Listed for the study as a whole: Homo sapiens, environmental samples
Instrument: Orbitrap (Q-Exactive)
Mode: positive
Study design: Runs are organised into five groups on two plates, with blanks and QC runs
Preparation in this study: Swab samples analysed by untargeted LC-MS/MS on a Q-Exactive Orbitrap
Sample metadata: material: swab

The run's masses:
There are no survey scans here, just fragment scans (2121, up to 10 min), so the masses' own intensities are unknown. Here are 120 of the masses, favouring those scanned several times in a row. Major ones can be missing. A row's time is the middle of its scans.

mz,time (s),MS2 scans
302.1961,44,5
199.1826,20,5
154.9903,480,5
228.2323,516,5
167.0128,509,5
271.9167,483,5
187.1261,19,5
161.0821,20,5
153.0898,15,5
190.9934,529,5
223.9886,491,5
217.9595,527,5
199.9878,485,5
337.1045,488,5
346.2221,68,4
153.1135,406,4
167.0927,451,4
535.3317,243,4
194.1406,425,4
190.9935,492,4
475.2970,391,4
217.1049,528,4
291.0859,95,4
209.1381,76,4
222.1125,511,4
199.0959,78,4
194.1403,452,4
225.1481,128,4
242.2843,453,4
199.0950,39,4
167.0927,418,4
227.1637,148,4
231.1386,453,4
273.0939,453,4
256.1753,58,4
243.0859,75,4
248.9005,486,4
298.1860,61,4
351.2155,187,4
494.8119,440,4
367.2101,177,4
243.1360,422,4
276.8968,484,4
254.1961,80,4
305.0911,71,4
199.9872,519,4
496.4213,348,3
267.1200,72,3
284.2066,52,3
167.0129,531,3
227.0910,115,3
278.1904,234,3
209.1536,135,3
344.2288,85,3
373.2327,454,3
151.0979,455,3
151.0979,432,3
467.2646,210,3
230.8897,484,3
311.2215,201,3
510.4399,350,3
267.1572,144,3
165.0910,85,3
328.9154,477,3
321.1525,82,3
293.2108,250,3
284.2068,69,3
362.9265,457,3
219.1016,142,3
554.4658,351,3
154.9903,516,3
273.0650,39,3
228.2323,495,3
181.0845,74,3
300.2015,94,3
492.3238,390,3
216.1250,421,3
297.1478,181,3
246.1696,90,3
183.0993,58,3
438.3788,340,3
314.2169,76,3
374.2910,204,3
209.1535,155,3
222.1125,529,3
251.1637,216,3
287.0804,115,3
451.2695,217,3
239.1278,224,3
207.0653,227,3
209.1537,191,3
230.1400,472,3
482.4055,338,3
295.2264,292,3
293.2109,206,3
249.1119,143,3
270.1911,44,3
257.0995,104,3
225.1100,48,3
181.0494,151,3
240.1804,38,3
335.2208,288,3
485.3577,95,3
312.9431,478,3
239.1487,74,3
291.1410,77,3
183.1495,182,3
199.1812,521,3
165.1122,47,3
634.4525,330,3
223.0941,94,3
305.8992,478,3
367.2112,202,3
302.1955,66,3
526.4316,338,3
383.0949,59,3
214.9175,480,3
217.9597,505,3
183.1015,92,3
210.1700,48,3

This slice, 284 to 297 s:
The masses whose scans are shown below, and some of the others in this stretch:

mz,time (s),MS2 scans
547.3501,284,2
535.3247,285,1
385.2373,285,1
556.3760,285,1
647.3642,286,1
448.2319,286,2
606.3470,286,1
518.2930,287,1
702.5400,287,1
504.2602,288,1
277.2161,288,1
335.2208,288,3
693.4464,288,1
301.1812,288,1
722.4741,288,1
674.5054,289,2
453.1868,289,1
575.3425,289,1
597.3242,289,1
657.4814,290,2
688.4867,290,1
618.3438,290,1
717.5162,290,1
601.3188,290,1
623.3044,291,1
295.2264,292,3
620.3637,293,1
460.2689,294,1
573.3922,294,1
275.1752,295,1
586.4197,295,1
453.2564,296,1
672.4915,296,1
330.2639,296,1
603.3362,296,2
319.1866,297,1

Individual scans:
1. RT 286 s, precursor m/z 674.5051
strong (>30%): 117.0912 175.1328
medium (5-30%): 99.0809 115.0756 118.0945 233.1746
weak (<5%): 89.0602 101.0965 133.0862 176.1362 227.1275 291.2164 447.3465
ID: Likely PPG (11), CC(O)COC(C)COC(C)COC(C)COC(C)COC(C)COC(C)COC(C)COC(C)COC(C)COC(C)CO (C33H68O12, [M+NH4]+). Likely class: Organooxygen compounds.
Peak formulas, by exact mass: 99.0809 C6H11O+; 115.0756 C6H11O2+; 117.0912 C6H13O2+; 175.1328 C9H19O3+; 233.1746 C12H25O4+
Candidates for C33H68O12 [M+NH4]+, with the chance of each: PPG (11), CC(O)COC(C)COC(C)COC(C)COC(C)COC(C)COC(C)COC(C)COC(C)COC(C)COC(C)CO, p=0.71; not listed, p=0.29

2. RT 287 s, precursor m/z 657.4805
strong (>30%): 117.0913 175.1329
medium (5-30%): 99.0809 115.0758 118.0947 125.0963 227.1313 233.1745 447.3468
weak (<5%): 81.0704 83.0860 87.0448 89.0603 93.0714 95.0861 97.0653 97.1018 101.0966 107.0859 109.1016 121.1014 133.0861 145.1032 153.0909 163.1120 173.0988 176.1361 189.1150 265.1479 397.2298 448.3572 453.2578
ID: Comes out with scan 1, and the two masses fit one molecule, C33H68O12, as [M+NH4]+ there and [M+H]+ here. Likely PPG (11), CC(O)COC(C)COC(C)COC(C)COC(C)COC(C)COC(C)COC(C)COC(C)COC(C)COC(C)CO (C33H68O12, [M+H]+). A better scan would help confirm this.
Peak formulas, by exact mass: 81.0704 C6H9+; 97.0653 C6H9O+; 99.0809 C6H11O+; 101.0966 C6H13O+; 115.0758 C6H11O2+; 117.0913 C6H13O2+; 125.0963 C8H13O+; 175.1329 C9H19O3+; 233.1745 C12H25O4+
Candidates for C33H68O12 [M+H]+, with the chance of each: PPG (11), CC(O)COC(C)COC(C)COC(C)COC(C)COC(C)COC(C)COC(C)COC(C)COC(C)COC(C)CO, p=0.78; not listed, p=0.22

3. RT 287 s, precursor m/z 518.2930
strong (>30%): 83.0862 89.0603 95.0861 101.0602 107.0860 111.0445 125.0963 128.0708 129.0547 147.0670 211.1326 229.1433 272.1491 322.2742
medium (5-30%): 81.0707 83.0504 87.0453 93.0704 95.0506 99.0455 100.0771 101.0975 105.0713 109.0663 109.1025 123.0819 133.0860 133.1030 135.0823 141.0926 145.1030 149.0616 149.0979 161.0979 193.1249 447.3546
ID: Small ions: 129.0547 C6H9O3+, 128.0708 C6H10NO2+, 125.0963 C8H13O+, 111.0445 C6H7O2+, 107.0860 C8H11+, 101.0602 C5H9O2+, 95.0861 C7H11+, 93.0704 C7H9+, 89.0603 C4H9O2+, 83.0862 C6H11+, 81.0707 C6H9+. Possible markers: 89.0603 (polyethylene glycol unit). No formula scored well. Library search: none.

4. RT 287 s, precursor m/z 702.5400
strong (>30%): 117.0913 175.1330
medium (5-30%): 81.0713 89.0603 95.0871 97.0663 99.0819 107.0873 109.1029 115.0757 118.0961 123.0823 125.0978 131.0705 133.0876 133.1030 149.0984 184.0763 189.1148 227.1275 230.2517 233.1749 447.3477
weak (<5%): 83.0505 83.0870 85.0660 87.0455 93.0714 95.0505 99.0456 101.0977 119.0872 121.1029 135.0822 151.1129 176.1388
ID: Small ions: 131.0705 C6H11O3+, 117.0913 C6H13O2+, 115.0757 C6H11O2+, 89.0603 C4H9O2+. Ranked ion formulas (unconfirmed): C39H77NO7P+ 0.13. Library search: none.

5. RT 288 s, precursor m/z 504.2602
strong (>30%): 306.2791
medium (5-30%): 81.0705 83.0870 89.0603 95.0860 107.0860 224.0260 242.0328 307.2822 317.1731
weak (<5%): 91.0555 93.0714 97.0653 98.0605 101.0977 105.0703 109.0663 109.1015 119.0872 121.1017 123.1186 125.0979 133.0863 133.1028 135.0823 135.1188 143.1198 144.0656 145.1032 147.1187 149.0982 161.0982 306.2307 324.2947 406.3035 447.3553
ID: Ion formula probably C24H42NO8S+.
Peak formulas, by exact mass: 81.0705 C6H9+; 89.0603 C4H9O2+; 95.0860 C7H11+; 98.0605 C5H8NO+; 107.0860 C8H11+; 109.1015 C8H13+; 242.0328 C6H12NO7S+; 306.2791 C20H36NO+ (C4H6O7S lost)
Candidates, with the chance of each: CCCCCCCCCCCCCC=CC=CC(=O)NCCOC(=O)CC(C(=O)O)S(=O)(=O)O as [M+H]+, p=0.20; CCCCCCC(O)CC=CCCCCCCCC(=O)NCCOC(=O)C(CC(=O)O)S(=O)(=O)O as [M+H-H2O]+, p=0.03; not listed, p=0.77

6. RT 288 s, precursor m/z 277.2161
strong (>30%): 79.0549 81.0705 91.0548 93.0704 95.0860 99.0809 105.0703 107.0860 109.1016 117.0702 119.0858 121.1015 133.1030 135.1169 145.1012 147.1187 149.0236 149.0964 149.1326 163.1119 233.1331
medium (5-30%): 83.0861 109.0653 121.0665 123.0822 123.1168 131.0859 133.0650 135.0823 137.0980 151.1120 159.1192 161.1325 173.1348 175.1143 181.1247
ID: Small ions: 161.1325 C12H17+, 151.1120 C10H15O+, 149.1326 C11H17+, 149.0964 C10H13O+, 145.1012 C11H13+, 135.1169 C10H15+, 131.0859 C10H11+, 123.1168 C9H15+, 121.1015 C9H13+, 119.0858 C9H11+, 117.0702 C9H9+, 109.1016 C8H13+, 109.0653 C7H9O+, 107.0860 C8H11+, 105.0703 C8H9+, 99.0809 C6H11O+, 95.0860 C7H11+, 93.0704 C7H9+, 91.0548 C7H7+, 83.0861 C6H11+, 81.0705 C6H9+, 79.0549 C6H7+. Possible markers: 91.0548 (benzyl or tropylium). No formula scored well. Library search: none.

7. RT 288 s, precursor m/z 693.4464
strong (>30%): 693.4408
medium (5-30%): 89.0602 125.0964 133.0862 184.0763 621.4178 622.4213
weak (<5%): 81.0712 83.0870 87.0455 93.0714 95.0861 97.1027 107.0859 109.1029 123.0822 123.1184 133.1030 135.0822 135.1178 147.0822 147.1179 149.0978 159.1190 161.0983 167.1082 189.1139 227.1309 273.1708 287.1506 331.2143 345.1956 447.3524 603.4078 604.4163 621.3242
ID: Small ions: 125.0964 C8H13O+, 107.0859 C8H11+, 95.0861 C7H11+, 89.0602 C4H9O2+. Possible markers: 89.0602 (polyethylene glycol unit). No formula scored well. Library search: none.

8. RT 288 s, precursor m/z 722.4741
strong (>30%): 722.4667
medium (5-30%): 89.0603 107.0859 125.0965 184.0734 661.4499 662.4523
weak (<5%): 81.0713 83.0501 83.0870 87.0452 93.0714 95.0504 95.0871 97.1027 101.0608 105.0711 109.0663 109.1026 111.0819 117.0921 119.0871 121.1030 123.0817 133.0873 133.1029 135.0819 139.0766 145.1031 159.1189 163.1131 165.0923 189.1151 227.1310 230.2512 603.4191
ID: Small ions: 125.0965 C8H13O+, 107.0859 C8H11+, 89.0603 C4H9O2+. Possible markers: 89.0603 (polyethylene glycol unit). No formula scored well. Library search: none.

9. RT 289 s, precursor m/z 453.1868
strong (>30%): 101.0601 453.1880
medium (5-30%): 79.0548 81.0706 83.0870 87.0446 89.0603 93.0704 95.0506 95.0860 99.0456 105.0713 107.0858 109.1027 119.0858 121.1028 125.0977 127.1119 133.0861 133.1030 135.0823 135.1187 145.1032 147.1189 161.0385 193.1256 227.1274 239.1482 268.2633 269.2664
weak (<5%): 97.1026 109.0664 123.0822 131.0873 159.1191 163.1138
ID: Small ions: 127.1119 C8H15O+, 119.0858 C9H11+, 107.0858 C8H11+, 101.0601 C5H9O2+, 95.0860 C7H11+, 93.0704 C7H9+, 89.0603 C4H9O2+, 87.0446 C4H7O2+, 81.0706 C6H9+, 79.0548 C6H7+. Ranked ion formulas (unconfirmed): C21H29N2O9+ 0.33. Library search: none.

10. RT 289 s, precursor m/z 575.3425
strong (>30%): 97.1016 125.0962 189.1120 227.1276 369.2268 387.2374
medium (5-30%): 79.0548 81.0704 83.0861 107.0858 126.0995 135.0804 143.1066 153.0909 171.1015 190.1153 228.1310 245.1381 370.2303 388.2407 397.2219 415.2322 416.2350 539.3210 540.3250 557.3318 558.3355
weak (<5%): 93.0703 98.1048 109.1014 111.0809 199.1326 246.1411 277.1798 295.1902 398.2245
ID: Ion formula probably C29H51O11+.
Peak formulas, by exact mass: 79.0548 C6H7+; 81.0704 C6H9+; 83.0861 C6H11+; 93.0703 C7H9+; 97.1016 C7H13+; 107.0858 C8H11+; 125.0962 C8H13O+; 135.0804 C9H11O+; 143.1066 C8H15O2+; 153.0909 C9H13O2+; 171.1015 C9H15O3+; 189.1120 C9H17O4+; 227.1276 C12H19O4+; 245.1381 C12H21O5+; 369.2268 C20H33O6+; 387.2374 C20H35O7+ (C9H16O4 lost); 397.2219 C21H33O7+ (C8H18O4 lost); 415.2322 C21H35O8+ (C8H16O3 lost); 539.3210 C29H47O9+ (2 H2O lost); 557.3318 C29H49O10+ (H2O lost)

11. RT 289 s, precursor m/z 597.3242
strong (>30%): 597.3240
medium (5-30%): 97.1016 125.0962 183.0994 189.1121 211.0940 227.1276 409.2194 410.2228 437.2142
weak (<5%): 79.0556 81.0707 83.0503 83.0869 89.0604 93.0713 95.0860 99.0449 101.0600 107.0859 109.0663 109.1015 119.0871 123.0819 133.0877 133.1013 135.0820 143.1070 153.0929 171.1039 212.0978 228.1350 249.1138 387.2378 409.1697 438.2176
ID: Ion formula probably C29H50NaO11+.
Peak formulas, by exact mass: 81.0707 C6H9+; 89.0604 C4H9O2+; 95.0860 C7H11+; 97.1016 C7H13+; 99.0449 C5H7O2+; 101.0600 C5H9O2+; 107.0859 C8H11+; 109.1015 C8H13+; 125.0962 C8H13O+; 143.1070 C8H15O2+; 183.0994 C8H16NaO3+; 189.1121 C9H17O4+; 211.0940 C9H16NaO4+; 227.1276 C12H19O4+; 409.2194 C20H34NaO7+ (C9H16O4 lost); 437.2142 C21H34NaO8+ (C8H16O3 lost); 597.3240 C29H50NaO11+ (precursor)

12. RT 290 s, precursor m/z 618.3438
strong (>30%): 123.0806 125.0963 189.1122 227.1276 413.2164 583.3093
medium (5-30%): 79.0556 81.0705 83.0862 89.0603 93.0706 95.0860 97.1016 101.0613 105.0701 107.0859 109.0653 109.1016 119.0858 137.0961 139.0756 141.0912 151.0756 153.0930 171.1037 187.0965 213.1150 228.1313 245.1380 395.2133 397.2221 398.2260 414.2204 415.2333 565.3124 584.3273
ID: Precursor loses H2O + NH3 to 583.3093. Small ions: 141.0912 C8H13O2+, 125.0963 C8H13O+, 123.0806 C8H11O+, 119.0858 C9H11+, 109.1016 C8H13+, 109.0653 C7H9O+, 107.0859 C8H11+, 105.0701 C8H9+, 97.1016 C7H13+, 95.0860 C7H11+, 93.0706 C7H9+, 89.0603 C4H9O2+, 83.0862 C6H11+, 81.0705 C6H9+. No formula scored well. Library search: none.

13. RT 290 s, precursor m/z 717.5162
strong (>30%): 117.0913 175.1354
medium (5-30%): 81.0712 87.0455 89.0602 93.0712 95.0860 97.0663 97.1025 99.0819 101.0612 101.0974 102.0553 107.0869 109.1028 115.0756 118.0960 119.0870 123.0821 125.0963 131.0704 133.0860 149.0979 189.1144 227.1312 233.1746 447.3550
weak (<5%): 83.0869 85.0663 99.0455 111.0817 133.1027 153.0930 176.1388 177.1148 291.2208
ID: Small ions: 131.0704 C6H11O3+, 125.0963 C8H13O+, 117.0913 C6H13O2+, 115.0756 C6H11O2+, 102.0553 C4H8NO2+, 95.0860 C7H11+, 89.0602 C4H9O2+. Possible markers: 89.0602 (polyethylene glycol unit). No formula scored well. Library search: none.

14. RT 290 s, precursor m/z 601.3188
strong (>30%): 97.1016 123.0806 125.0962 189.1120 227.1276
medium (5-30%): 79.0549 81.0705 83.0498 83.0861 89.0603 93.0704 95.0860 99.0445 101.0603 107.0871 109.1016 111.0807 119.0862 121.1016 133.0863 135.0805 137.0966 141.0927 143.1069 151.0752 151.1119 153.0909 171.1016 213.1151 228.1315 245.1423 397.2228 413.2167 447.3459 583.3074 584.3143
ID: Ion formula probably C30H49O12+. A better scan would help confirm this.
Peak formulas, by exact mass: 79.0549 C6H7+; 81.0705 C6H9+; 83.0498 C5H7O+; 83.0861 C6H11+; 89.0603 C4H9O2+; 93.0704 C7H9+; 95.0860 C7H11+; 97.1016 C7H13+; 99.0445 C5H7O2+; 101.0603 C5H9O2+; 109.1016 C8H13+; 111.0807 C7H11O+; 119.0862 C9H11+; 121.1016 C9H13+; 123.0806 C8H11O+; 125.0962 C8H13O+; 135.0805 C9H11O+; 137.0966 C9H13O+; 143.1069 C8H15O2+; 151.0752 C9H11O2+; 151.1119 C10H15O+; 153.0909 C9H13O2+; 171.1016 C9H15O3+; 189.1120 C9H17O4+; 227.1276 C12H19O4+; 397.2228 C21H33O7+; 413.2167 C21H33O8+ (C9H16O4 lost)

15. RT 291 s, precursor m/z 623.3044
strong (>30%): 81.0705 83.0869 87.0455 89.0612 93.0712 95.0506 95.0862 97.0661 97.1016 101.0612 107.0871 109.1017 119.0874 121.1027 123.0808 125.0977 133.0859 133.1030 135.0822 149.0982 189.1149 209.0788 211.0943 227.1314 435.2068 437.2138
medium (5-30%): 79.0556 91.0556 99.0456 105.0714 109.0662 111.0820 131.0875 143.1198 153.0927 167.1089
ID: Ion formula probably C30H48NaO12+. This ion alone may not settle the call.

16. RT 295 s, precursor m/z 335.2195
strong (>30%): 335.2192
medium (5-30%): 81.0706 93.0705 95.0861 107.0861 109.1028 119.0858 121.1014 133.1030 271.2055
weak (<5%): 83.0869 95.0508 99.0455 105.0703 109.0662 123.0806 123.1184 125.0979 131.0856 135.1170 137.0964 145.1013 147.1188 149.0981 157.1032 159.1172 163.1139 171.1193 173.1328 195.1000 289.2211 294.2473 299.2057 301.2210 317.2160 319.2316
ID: Ion formula probably C18H32NaO4+. A better scan would help confirm this.

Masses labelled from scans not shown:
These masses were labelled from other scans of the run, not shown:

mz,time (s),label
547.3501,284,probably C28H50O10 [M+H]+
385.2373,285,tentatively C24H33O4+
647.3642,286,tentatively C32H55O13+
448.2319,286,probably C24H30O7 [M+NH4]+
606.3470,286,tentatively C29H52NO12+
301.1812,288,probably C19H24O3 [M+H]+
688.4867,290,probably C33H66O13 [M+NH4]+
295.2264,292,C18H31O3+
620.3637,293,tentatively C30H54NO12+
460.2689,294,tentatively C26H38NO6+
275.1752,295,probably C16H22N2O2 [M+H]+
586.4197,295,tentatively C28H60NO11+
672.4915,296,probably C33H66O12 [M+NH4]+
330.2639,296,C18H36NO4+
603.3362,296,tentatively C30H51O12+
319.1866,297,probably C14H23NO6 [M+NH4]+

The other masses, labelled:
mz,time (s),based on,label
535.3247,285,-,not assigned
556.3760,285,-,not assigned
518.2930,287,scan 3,not assigned
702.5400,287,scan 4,not assigned
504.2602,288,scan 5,tentatively C24H42NO8S+
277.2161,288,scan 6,not assigned
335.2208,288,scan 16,tentatively C18H32NaO4+
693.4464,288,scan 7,not assigned
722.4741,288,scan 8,not assigned
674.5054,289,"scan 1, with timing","probably [M+NH4]+ of the molecule that gives 657.4814 (likely PPG (11)), usually a lab contaminant"
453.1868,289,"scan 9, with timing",probably [M+Na]+ of the molecule that gives 448.2319 (C24H30O7)
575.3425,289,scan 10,tentatively C29H51O11+
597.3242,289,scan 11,tentatively C29H50NaO11+
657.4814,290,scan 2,"likely PPG (11), C33H68O12 [M+H]+, usually a lab contaminant"
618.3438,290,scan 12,not assigned
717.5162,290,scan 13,not assigned
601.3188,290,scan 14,tentatively C30H49O12+
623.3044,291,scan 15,tentatively C30H48NaO12+
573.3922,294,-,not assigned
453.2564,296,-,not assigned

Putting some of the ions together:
- At 286 s, 2 masses probably come from one molecule, C24H30O7: 448.2319 [M+NH4]+ and 453.1868 [M+Na]+.
- At 290 s, 2 masses probably come from one molecule, likely PPG (11) (C33H68O12), usually a lab contaminant: 657.4814 [M+H]+ and 674.5054 [M+NH4]+.